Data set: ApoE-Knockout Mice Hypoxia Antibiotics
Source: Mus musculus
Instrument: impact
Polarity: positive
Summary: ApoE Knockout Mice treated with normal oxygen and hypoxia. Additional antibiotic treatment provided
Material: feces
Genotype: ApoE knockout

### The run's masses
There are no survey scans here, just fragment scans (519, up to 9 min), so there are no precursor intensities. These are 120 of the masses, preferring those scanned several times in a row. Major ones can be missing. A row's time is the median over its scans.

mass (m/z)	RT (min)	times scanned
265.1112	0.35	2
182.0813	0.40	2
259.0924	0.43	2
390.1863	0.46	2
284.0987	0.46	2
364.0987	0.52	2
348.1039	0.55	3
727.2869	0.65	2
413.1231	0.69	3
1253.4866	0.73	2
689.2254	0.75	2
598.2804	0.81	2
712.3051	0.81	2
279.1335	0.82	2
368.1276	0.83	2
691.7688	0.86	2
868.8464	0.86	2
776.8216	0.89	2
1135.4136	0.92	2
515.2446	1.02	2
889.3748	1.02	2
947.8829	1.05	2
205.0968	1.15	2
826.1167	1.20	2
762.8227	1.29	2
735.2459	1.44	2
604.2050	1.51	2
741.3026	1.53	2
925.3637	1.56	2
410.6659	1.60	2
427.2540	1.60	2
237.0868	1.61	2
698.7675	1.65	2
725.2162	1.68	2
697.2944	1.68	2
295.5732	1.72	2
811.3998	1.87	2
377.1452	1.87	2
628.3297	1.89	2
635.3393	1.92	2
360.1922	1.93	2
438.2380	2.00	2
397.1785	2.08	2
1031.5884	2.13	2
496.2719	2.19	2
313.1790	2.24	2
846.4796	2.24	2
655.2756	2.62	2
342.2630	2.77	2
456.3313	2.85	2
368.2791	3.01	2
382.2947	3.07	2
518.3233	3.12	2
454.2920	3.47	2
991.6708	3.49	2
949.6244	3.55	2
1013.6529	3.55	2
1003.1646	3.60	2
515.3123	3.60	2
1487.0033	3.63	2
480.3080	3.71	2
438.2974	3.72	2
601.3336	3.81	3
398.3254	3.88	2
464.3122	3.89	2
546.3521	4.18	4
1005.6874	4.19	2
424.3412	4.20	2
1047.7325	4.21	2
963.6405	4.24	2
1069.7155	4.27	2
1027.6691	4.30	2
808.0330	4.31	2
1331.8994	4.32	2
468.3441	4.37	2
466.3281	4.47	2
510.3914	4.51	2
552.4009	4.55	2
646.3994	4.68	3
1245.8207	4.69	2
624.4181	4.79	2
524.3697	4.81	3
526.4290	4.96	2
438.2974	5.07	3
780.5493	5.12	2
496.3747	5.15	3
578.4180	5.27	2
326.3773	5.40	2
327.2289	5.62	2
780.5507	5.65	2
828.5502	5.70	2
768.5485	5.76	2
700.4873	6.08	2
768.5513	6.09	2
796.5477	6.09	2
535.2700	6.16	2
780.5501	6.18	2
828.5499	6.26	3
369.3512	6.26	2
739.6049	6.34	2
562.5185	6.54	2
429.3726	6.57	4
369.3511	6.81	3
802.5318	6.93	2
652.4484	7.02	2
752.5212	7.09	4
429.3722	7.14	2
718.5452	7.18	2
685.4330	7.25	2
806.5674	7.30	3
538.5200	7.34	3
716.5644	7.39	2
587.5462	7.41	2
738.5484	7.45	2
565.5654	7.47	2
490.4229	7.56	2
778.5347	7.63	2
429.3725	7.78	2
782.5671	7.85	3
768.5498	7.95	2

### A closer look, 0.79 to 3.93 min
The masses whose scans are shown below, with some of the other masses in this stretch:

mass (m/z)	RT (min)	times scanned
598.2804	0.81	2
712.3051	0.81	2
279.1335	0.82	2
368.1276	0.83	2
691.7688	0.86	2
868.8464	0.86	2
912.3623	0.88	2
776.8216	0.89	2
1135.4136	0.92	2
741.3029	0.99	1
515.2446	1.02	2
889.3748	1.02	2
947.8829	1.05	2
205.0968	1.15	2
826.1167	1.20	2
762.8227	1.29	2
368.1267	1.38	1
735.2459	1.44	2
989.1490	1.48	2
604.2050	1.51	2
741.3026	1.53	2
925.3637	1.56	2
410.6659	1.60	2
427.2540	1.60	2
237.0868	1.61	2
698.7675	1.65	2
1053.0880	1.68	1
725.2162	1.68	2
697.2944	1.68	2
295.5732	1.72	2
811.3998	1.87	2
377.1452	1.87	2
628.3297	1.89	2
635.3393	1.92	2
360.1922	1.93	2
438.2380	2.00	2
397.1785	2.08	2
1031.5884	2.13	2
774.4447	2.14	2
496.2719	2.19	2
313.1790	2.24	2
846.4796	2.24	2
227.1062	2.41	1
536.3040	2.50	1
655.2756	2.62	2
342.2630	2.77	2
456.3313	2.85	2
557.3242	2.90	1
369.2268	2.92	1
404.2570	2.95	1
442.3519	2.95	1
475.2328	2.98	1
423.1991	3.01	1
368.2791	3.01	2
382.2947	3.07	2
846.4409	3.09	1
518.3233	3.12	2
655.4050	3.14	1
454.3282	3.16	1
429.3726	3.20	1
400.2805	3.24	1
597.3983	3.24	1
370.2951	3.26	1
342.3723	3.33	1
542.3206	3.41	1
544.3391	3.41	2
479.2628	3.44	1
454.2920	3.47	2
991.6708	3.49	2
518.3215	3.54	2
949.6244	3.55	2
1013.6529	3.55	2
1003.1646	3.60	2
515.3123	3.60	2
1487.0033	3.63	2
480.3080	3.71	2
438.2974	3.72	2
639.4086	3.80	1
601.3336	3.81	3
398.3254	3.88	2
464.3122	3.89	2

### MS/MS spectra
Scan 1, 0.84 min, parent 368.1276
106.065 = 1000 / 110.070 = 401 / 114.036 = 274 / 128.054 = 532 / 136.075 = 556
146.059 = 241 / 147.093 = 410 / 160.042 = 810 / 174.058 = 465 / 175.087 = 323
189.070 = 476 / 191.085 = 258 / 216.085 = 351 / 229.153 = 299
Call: [M+H]+ of C16H21N3O5S; a weak lead is CC1(C)SC(C(NC(=O)C(N)c2ccccc2)C(=O)O)NC1C(=O)O or something close to it. Confidence 0.52. Class: Carboxylic acids and derivatives.
Peak formulas, by exact mass: 106.065: C7H8N+; 128.054: C6H10NS+; 136.075: C8H10NO+; 146.059: C9H8NO+; 160.042: C6H10NO2S+; 174.058: C7H12NO2S+ loss of C9H10N2O3; 175.087: C10H11N2O+ loss of C6H11NO4S; 189.070: C15H9+; 216.085: C13H14NS+ loss of C3H8N2O5

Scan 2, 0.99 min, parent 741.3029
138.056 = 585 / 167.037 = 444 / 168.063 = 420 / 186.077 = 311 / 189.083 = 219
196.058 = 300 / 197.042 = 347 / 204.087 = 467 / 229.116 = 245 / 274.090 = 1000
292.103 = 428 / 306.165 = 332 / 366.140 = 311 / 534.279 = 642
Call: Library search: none. Formula: undetermined. Fragments with one fitting formula: 138.056 C7H8NO2+.

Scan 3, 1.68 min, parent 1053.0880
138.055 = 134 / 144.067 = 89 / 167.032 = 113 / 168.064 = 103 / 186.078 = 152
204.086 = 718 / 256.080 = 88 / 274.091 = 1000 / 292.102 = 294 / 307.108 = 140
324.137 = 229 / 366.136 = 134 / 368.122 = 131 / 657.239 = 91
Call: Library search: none. Formula: undetermined. Fragments with one fitting formula: 138.055 C7H8NO2+.

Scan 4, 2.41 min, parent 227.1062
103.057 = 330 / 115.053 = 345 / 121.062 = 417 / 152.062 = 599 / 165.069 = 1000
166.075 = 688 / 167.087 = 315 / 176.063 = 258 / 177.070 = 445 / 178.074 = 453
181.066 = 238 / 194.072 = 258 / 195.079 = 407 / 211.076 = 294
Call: The ion is C15H15O2+. This scan alone may not settle the call.

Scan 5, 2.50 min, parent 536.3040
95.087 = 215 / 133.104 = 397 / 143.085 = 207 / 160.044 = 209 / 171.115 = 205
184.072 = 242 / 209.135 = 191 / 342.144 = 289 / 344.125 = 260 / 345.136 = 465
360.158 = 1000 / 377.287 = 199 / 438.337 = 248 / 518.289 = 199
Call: Tentative composition C29H46NO6S+. Confidence 0.54.
Peak formulas, by exact mass: 133.104: C7H17S+; 143.085: C11H11+; 209.135: C13H21S+; 345.136: C16H25O6S+ loss of C13H21N; 377.287: C24H41OS+ loss of C5H5NO5; 438.337: C29H44NO2+ loss of H2O4S

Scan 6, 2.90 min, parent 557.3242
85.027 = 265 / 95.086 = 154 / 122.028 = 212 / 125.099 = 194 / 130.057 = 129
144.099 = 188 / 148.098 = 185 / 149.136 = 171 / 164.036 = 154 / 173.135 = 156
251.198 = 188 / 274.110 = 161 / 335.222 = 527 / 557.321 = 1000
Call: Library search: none. Formula: undetermined. Fragments with one fitting formula: 95.086 C7H11+.

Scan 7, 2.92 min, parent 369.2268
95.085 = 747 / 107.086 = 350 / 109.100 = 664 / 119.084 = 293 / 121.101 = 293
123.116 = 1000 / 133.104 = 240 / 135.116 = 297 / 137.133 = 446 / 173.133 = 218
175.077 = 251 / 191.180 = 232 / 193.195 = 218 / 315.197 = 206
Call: C20H33O6+; most likely C20H32O6 as [M+H]+. No structure assigned. This scan alone may not settle the call. Confidence 0.76.
Peak formulas, by exact mass: 95.085: C7H11+; 107.086: C8H11+; 109.100: C8H13+; 119.084: C9H11+; 121.101: C9H13+; 123.116: C9H15+; 135.116: C10H15+; 137.133: C10H17+; 193.195: C14H25+ loss of C6H8O6

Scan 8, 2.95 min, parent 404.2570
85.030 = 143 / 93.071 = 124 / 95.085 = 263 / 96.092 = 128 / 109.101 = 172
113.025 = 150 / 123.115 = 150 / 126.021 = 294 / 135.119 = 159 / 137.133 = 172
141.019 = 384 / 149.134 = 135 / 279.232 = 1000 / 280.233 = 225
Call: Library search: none. Formula: undetermined. Fragments with one fitting formula: 141.019 C6H5O4+, 109.101 C8H13+, 95.085 C7H11+.

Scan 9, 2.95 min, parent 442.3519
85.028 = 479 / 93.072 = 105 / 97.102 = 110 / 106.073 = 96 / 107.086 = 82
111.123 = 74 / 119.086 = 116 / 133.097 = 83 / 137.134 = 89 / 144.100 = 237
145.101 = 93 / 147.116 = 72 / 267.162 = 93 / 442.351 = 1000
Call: Tentative composition C25H48NO5+.

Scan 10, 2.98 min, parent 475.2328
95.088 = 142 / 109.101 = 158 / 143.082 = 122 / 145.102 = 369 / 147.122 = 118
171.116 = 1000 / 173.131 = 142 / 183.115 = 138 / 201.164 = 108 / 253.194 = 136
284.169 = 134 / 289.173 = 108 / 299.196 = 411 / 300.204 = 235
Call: Tentative composition C26H35O8+. Confidence 0.72.
Peak formulas, by exact mass: 109.101: C8H13+; 145.102: C11H13+; 171.116: C13H15+; 201.164: C15H21+; 253.194: C19H25+

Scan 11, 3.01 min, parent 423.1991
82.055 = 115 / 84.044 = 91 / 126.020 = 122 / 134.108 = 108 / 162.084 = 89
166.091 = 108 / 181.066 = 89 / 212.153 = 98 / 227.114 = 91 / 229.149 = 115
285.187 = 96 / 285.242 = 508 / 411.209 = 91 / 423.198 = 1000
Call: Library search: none. Formula: undetermined. Fragments with one fitting formula: 84.044 C4H6NO+.

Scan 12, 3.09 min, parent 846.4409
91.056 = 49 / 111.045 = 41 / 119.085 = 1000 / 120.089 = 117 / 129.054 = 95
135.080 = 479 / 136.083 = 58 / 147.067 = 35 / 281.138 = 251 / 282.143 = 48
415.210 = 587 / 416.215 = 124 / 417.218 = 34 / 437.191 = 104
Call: Tentative composition C48H64NO12+. This ion alone may not settle the call. Confidence 0.72.
Peak formulas, by exact mass: 111.045: C6H7O2+; 119.085: C9H11+; 129.054: C6H9O3+; 135.080: C9H11O+; 281.138: C15H21O5+; 415.210: C24H31O6+; 437.191: C33H25O+

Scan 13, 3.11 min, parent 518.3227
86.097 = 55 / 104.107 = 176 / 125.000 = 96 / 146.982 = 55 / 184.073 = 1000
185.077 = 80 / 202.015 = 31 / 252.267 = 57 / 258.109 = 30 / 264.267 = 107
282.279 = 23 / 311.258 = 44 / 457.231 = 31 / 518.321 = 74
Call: C26H49NO7P+; most likely C26H48NO7P as [M+H]+. No structure assigned. Confidence 0.85. Class: Glycerophospholipids.
Peak formulas, by exact mass: 104.107: C5H14NO+; 125.000: C2H6O4P+; 184.073: C5H15NO4P+; 252.267: C17H34N+; 264.267: C18H34N+; 311.258: C19H35O3+; 518.321: precursor

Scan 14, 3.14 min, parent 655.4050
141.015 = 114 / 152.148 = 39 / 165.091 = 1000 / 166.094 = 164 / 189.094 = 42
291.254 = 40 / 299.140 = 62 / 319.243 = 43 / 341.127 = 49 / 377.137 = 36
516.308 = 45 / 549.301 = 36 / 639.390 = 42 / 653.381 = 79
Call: Tentative composition C35H59O11+. This scan alone may not settle the call. Confidence 0.79.
Peak formulas, by exact mass: 165.091: C10H13O2+; 319.243: C24H31+

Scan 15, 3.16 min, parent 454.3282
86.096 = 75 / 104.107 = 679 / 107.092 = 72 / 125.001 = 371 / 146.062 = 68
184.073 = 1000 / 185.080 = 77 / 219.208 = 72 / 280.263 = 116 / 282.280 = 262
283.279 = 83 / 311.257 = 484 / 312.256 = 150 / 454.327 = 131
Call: Tentatively the lipid LPC O-14:0 (C22H48NO6P, [M+H]+). Confidence 0.58.
Peak formulas, by exact mass: 86.096: C5H12N+; 104.107: C5H14NO+; 184.073: C5H15NO4P+; 282.280: C18H36NO+; 311.257: C19H35O3+; 454.327: precursor

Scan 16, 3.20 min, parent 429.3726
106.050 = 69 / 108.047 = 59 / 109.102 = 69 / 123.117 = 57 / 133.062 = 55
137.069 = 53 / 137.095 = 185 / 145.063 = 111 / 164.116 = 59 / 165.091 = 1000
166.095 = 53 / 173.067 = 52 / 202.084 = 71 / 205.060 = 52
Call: Tentative composition C29H49O2+. Confidence 0.84.
Peak formulas, by exact mass: 123.117: C9H15+; 137.095: C9H13O+; 165.091: C10H13O2+

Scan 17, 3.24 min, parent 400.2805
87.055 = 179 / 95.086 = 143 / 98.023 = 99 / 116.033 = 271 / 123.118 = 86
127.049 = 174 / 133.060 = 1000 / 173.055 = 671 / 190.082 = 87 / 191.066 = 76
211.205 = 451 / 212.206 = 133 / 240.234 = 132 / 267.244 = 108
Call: [M+H]+ of C20H37N3O5; a weak lead is CCCCCCCCCCCCCC(=O)NCC(=O)NC(CC(N)=O)C(=O)O or something close to it. Confidence 0.64. Class: Carboxylic acids and derivatives.
Peak formulas, by exact mass: 87.055: C3H7N2O+; 98.023: C4H4NO2+; 116.033: C4H6NO3+; 127.049: C5H7N2O2+; 133.060: C4H9N2O3+; 173.055: C6H9N2O4+; 190.082: C6H12N3O4+; 191.066: C6H11N2O5+; 211.205: C14H27O+ loss of C6H11N3O4

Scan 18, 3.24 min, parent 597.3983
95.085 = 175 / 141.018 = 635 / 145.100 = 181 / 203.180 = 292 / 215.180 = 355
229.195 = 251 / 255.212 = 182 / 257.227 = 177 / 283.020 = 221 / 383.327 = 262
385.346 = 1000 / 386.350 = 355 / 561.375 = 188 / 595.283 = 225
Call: C33H57O9+; most likely C33H56O9 as [M+H]+. No structure assigned. Confidence 0.84. Class: Steroids and steroid derivatives.
Peak formulas, by exact mass: 95.085: C7H11+; 141.018: C6H5O4+; 203.180: C15H23+; 215.180: C16H23+; 229.195: C17H25+; 257.227: C19H29+; 385.346: C27H45O+; 561.375: C33H53O7+ loss of 2 H2O

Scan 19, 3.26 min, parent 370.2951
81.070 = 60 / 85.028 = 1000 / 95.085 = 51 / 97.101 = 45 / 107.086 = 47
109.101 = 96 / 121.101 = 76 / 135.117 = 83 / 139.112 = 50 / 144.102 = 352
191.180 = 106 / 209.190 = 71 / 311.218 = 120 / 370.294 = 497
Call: Tentatively the lipid CAR 14:1 (C21H40NO4, [M]+). Confidence 0.55.
Peak formulas, by exact mass: 81.070: C6H9+; 85.028: C4H5O2+; 95.085: C7H11+; 97.101: C7H13+; 107.086: C8H11+; 109.101: C8H13+; 121.101: C9H13+; 135.117: C10H15+; 139.112: C9H15O+; 144.102: C7H14NO2+; 191.180: C14H23+ loss of C7H17NO4; 209.190: C14H25O+ loss of C7H15NO3; 370.294: precursor

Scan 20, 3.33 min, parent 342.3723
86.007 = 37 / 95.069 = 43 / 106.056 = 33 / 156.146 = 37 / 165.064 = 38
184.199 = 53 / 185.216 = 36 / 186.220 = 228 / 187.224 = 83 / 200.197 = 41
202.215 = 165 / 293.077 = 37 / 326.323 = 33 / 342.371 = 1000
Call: Tentative composition C22H48NO+. This scan alone may not settle the call.

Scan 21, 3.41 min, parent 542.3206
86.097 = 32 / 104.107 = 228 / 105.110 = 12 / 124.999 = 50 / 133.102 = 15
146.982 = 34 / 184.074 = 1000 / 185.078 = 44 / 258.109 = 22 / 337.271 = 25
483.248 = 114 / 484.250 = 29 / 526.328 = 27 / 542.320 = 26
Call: Tentative composition C26H50NNaO7P+. Confidence 0.87. Class: Glycerophospholipids.
Peak formulas, by exact mass: 104.107: C5H14NO+; 483.248: C23H41NaO7P+ loss of C3H9N; 542.320: precursor

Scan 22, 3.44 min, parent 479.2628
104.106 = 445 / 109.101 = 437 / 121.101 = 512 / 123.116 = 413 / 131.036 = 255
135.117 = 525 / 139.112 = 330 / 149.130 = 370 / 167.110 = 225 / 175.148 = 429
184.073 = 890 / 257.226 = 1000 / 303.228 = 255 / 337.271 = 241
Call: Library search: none. Formula: undetermined. Fragments with one fitting formula: 139.112 C9H15O+, 135.117 C10H15+, 123.116 C9H15+, 121.101 C9H13+, 109.101 C8H13+, 104.106 C5H14NO+.

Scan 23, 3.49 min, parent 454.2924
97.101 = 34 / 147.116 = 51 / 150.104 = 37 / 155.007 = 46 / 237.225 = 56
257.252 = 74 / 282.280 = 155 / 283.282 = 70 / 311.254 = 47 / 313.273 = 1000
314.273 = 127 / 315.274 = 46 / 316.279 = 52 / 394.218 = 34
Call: Fragments are those of a lysophosphatidylethanolamine. Mass fits LPE 16:0, C21H44NO7P, as [M+H]+. Branching and the place of the chain on the backbone are not determined.
Peak formulas, by exact mass: 147.116: C11H15+; 282.280: C18H36NO+ loss of C3H9O6P; 313.273: C19H37O3+ loss of C2H8NO4P

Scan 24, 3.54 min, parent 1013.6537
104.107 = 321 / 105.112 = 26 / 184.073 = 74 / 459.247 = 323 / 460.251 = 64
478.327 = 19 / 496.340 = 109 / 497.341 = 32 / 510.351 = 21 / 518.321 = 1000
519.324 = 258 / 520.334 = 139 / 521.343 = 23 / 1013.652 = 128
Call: The ion is C48H100N2NaO14P2+. Confidence 0.99. Class: Glycerophospholipids.
Peak formulas, by exact mass: 104.107: C5H14NO+; 1013.652: precursor

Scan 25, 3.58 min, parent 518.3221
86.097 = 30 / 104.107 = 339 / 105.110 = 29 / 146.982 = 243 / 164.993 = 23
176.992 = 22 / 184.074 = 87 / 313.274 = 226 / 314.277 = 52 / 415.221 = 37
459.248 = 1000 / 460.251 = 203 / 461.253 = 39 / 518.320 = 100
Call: C24H50NO7P, [M+Na]+: LPC 16:0 or an isomer (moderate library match). Branching and the place of the chain on the backbone are not determined. (lysophosphatidylcholine).
Peak formulas, by exact mass: 86.097: C5H12N+; 104.107: C5H14NO+; 146.982: C2H5NaO4P+; 176.992: C3H7NaO5P+; 313.274: C19H37O3+; 415.221: C19H37NaO6P+ loss of C5H13NO; 459.248: C21H41NaO7P+ loss of C3H9N; 518.320: precursor

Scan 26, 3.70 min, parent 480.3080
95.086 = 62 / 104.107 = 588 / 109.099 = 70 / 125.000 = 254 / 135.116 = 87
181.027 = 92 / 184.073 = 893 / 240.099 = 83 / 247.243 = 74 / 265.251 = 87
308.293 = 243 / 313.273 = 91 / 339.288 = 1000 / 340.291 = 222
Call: The ion is C23H47NO7P+. Confidence 1.00. Class: Glycerophospholipids.
Peak formulas, by exact mass: 95.086: C7H11+; 104.107: C5H14NO+; 125.000: C2H6O4P+; 184.073: C5H15NO4P+; 240.099: C8H19NO5P+; 247.243: C18H31+; 265.251: C18H33O+; 308.293: C20H38NO+ loss of C3H9O6P; 313.273: C19H37O3+ loss of C4H10NO4P; 339.288: C21H39O3+ loss of C2H8NO4P

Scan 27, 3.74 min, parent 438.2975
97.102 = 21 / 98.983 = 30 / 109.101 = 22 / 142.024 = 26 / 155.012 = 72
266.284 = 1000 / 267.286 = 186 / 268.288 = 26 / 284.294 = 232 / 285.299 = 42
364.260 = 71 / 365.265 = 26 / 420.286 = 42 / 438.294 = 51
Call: Lipid LPE O-16:1 (C21H44NO6P, [M+H]+), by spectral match. Class: ether lysophosphatidylethanolamine.
Peak formulas, by exact mass: 266.284: C18H36N+ loss of C3H9O6P; 284.294: C18H38NO+ loss of C3H7O5P; 364.260: C18H39NO4P+ loss of C3H6O2; 420.286: C21H43NO5P+ loss of H2O; 438.294: precursor

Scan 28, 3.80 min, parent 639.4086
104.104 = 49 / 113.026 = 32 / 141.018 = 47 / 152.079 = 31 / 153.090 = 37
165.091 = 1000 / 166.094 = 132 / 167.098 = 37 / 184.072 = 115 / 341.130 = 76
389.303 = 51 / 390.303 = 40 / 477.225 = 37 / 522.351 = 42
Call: Tentative composition C35H59O10+. Confidence 0.86. Class: Prenol lipids.
Peak formulas, by exact mass: 141.018: C6H5O4+; 165.091: C10H13O2+; 389.303: C25H41O3+

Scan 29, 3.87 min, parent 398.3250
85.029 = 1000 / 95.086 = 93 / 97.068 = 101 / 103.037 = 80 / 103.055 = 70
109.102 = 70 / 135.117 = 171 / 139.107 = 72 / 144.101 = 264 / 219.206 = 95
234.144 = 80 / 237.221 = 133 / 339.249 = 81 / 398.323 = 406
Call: The ion is C23H44NO4+. Confidence 0.93. Class: Fatty Acyls.
Peak formulas, by exact mass: 85.029: C4H5O2+; 95.086: C7H11+; 103.055: C8H7+; 135.117: C10H15+; 144.101: C7H14NO2+; 237.221: C16H29O+ loss of C7H15NO3; 398.323: precursor

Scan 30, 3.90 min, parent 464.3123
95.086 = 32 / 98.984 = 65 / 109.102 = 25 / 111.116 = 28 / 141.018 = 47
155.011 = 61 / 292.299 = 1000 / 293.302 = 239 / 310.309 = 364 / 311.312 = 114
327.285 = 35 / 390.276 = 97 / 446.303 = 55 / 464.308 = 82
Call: C23H47NO6P+; most likely C23H46NO6P as [M+H]+. No structure assigned. Confidence 0.96. Class: Glycerophospholipids.
Chance of each structure for C23H46NO6P [M+H]+: CCCCCC=CCC=CCCCCCCCCNCCOP(=O)(O)OCC(O)CO (in silico), p=0.14; none of these, p=0.86
Peak formulas, by exact mass: 98.984: H4O4P+; 155.011: C3H8O5P+; 292.299: C20H38N+ loss of C3H9O6P; 310.309: C20H40NO+ loss of C3H7O5P; 390.276: C20H41NO4P+ loss of C3H6O2; 446.303: C23H45NO5P+ loss of H2O; 464.308: precursor

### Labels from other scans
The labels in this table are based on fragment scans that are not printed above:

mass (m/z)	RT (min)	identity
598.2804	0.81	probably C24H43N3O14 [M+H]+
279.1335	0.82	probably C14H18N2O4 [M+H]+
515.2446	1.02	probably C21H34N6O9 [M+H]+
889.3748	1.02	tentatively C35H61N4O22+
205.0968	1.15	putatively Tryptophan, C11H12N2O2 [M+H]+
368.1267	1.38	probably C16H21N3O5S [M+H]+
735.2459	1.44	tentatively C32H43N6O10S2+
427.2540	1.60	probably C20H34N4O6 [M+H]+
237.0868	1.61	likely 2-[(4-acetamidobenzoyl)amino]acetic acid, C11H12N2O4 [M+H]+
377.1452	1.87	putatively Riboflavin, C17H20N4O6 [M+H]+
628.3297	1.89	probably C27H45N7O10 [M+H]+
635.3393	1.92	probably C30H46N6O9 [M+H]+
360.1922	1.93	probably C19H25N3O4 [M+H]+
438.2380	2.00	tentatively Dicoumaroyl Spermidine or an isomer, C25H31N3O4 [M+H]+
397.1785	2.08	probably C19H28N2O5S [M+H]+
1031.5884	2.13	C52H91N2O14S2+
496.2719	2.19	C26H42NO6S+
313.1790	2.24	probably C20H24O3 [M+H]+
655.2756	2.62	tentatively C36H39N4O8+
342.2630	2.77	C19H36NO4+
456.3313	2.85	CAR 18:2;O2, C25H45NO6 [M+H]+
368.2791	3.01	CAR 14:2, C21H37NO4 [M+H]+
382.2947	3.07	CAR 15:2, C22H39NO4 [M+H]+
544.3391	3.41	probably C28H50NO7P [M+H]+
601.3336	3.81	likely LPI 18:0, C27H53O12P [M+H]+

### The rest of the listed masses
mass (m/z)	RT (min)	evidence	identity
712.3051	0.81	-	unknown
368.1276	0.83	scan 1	tentatively CC1(C)SC(C(NC(=O)C(N)c2ccccc2)C(=O)O)NC1C(=O)O or an isomer, C16H21N3O5S [M+H]+
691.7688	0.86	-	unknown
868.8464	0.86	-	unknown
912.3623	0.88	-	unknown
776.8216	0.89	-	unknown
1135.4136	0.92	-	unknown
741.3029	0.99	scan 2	unknown
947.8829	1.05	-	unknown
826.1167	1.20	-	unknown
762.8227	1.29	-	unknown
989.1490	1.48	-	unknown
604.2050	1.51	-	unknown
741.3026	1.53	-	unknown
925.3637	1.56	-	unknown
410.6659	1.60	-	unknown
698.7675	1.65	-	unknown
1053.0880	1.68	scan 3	unknown
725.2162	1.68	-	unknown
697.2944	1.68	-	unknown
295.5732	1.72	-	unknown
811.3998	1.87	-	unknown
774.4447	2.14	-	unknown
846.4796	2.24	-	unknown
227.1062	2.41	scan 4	probably C15H15O2+
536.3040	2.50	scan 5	tentatively C29H46NO6S+
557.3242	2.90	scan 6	unknown
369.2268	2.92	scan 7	probably C20H32O6 [M+H]+
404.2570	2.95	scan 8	unknown
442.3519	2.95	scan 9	tentatively C25H48NO5+
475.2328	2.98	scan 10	tentatively C26H35O8+
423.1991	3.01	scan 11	unknown
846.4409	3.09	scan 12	tentatively C48H64NO12+
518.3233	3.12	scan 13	probably C26H48NO7P [M+H]+
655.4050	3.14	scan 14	tentatively C35H59O11+
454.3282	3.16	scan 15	tentatively LPC O-14:0, C22H48NO6P [M+H]+
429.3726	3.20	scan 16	tentatively C29H49O2+
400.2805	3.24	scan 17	tentatively CCCCCCCCCCCCCC(=O)NCC(=O)NC(CC(N)=O)C(=O)O or an isomer, C20H37N3O5 [M+H]+
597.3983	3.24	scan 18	probably C33H56O9 [M+H]+
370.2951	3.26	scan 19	tentatively CAR 14:1, C21H40NO4 [M]+
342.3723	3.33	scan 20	tentatively C22H48NO+
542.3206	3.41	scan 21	tentatively C26H50NNaO7P+
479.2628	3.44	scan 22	unknown
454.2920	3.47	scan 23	LPE 16:0, C21H44NO7P [M+H]+
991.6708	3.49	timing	probably [2M+H]+ of the molecule that gives 518.3215 (tentatively LPC 16:0 or an isomer)
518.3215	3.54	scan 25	tentatively LPC 16:0 or an isomer, C24H50NO7P [M+Na]+
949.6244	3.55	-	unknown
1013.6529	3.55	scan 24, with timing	probably [2M+Na]+ of the molecule that gives 518.3215 (tentatively LPC 16:0 or an isomer)
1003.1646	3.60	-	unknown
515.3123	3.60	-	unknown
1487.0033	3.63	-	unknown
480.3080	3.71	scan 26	C23H47NO7P+
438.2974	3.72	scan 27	putatively LPE O-16:1, C21H44NO6P [M+H]+
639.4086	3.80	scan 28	tentatively C35H59O10+
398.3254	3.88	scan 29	C23H44NO4+
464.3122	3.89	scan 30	probably C23H46NO6P [M+H]+

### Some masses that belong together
- At 3.54 min, 3 masses probably come from one molecule, tentatively LPC 16:0 or an isomer (C24H50NO7P): 518.3215 [M+Na]+, 991.6708 [2M+H]+ and 1013.6529 [2M+Na]+.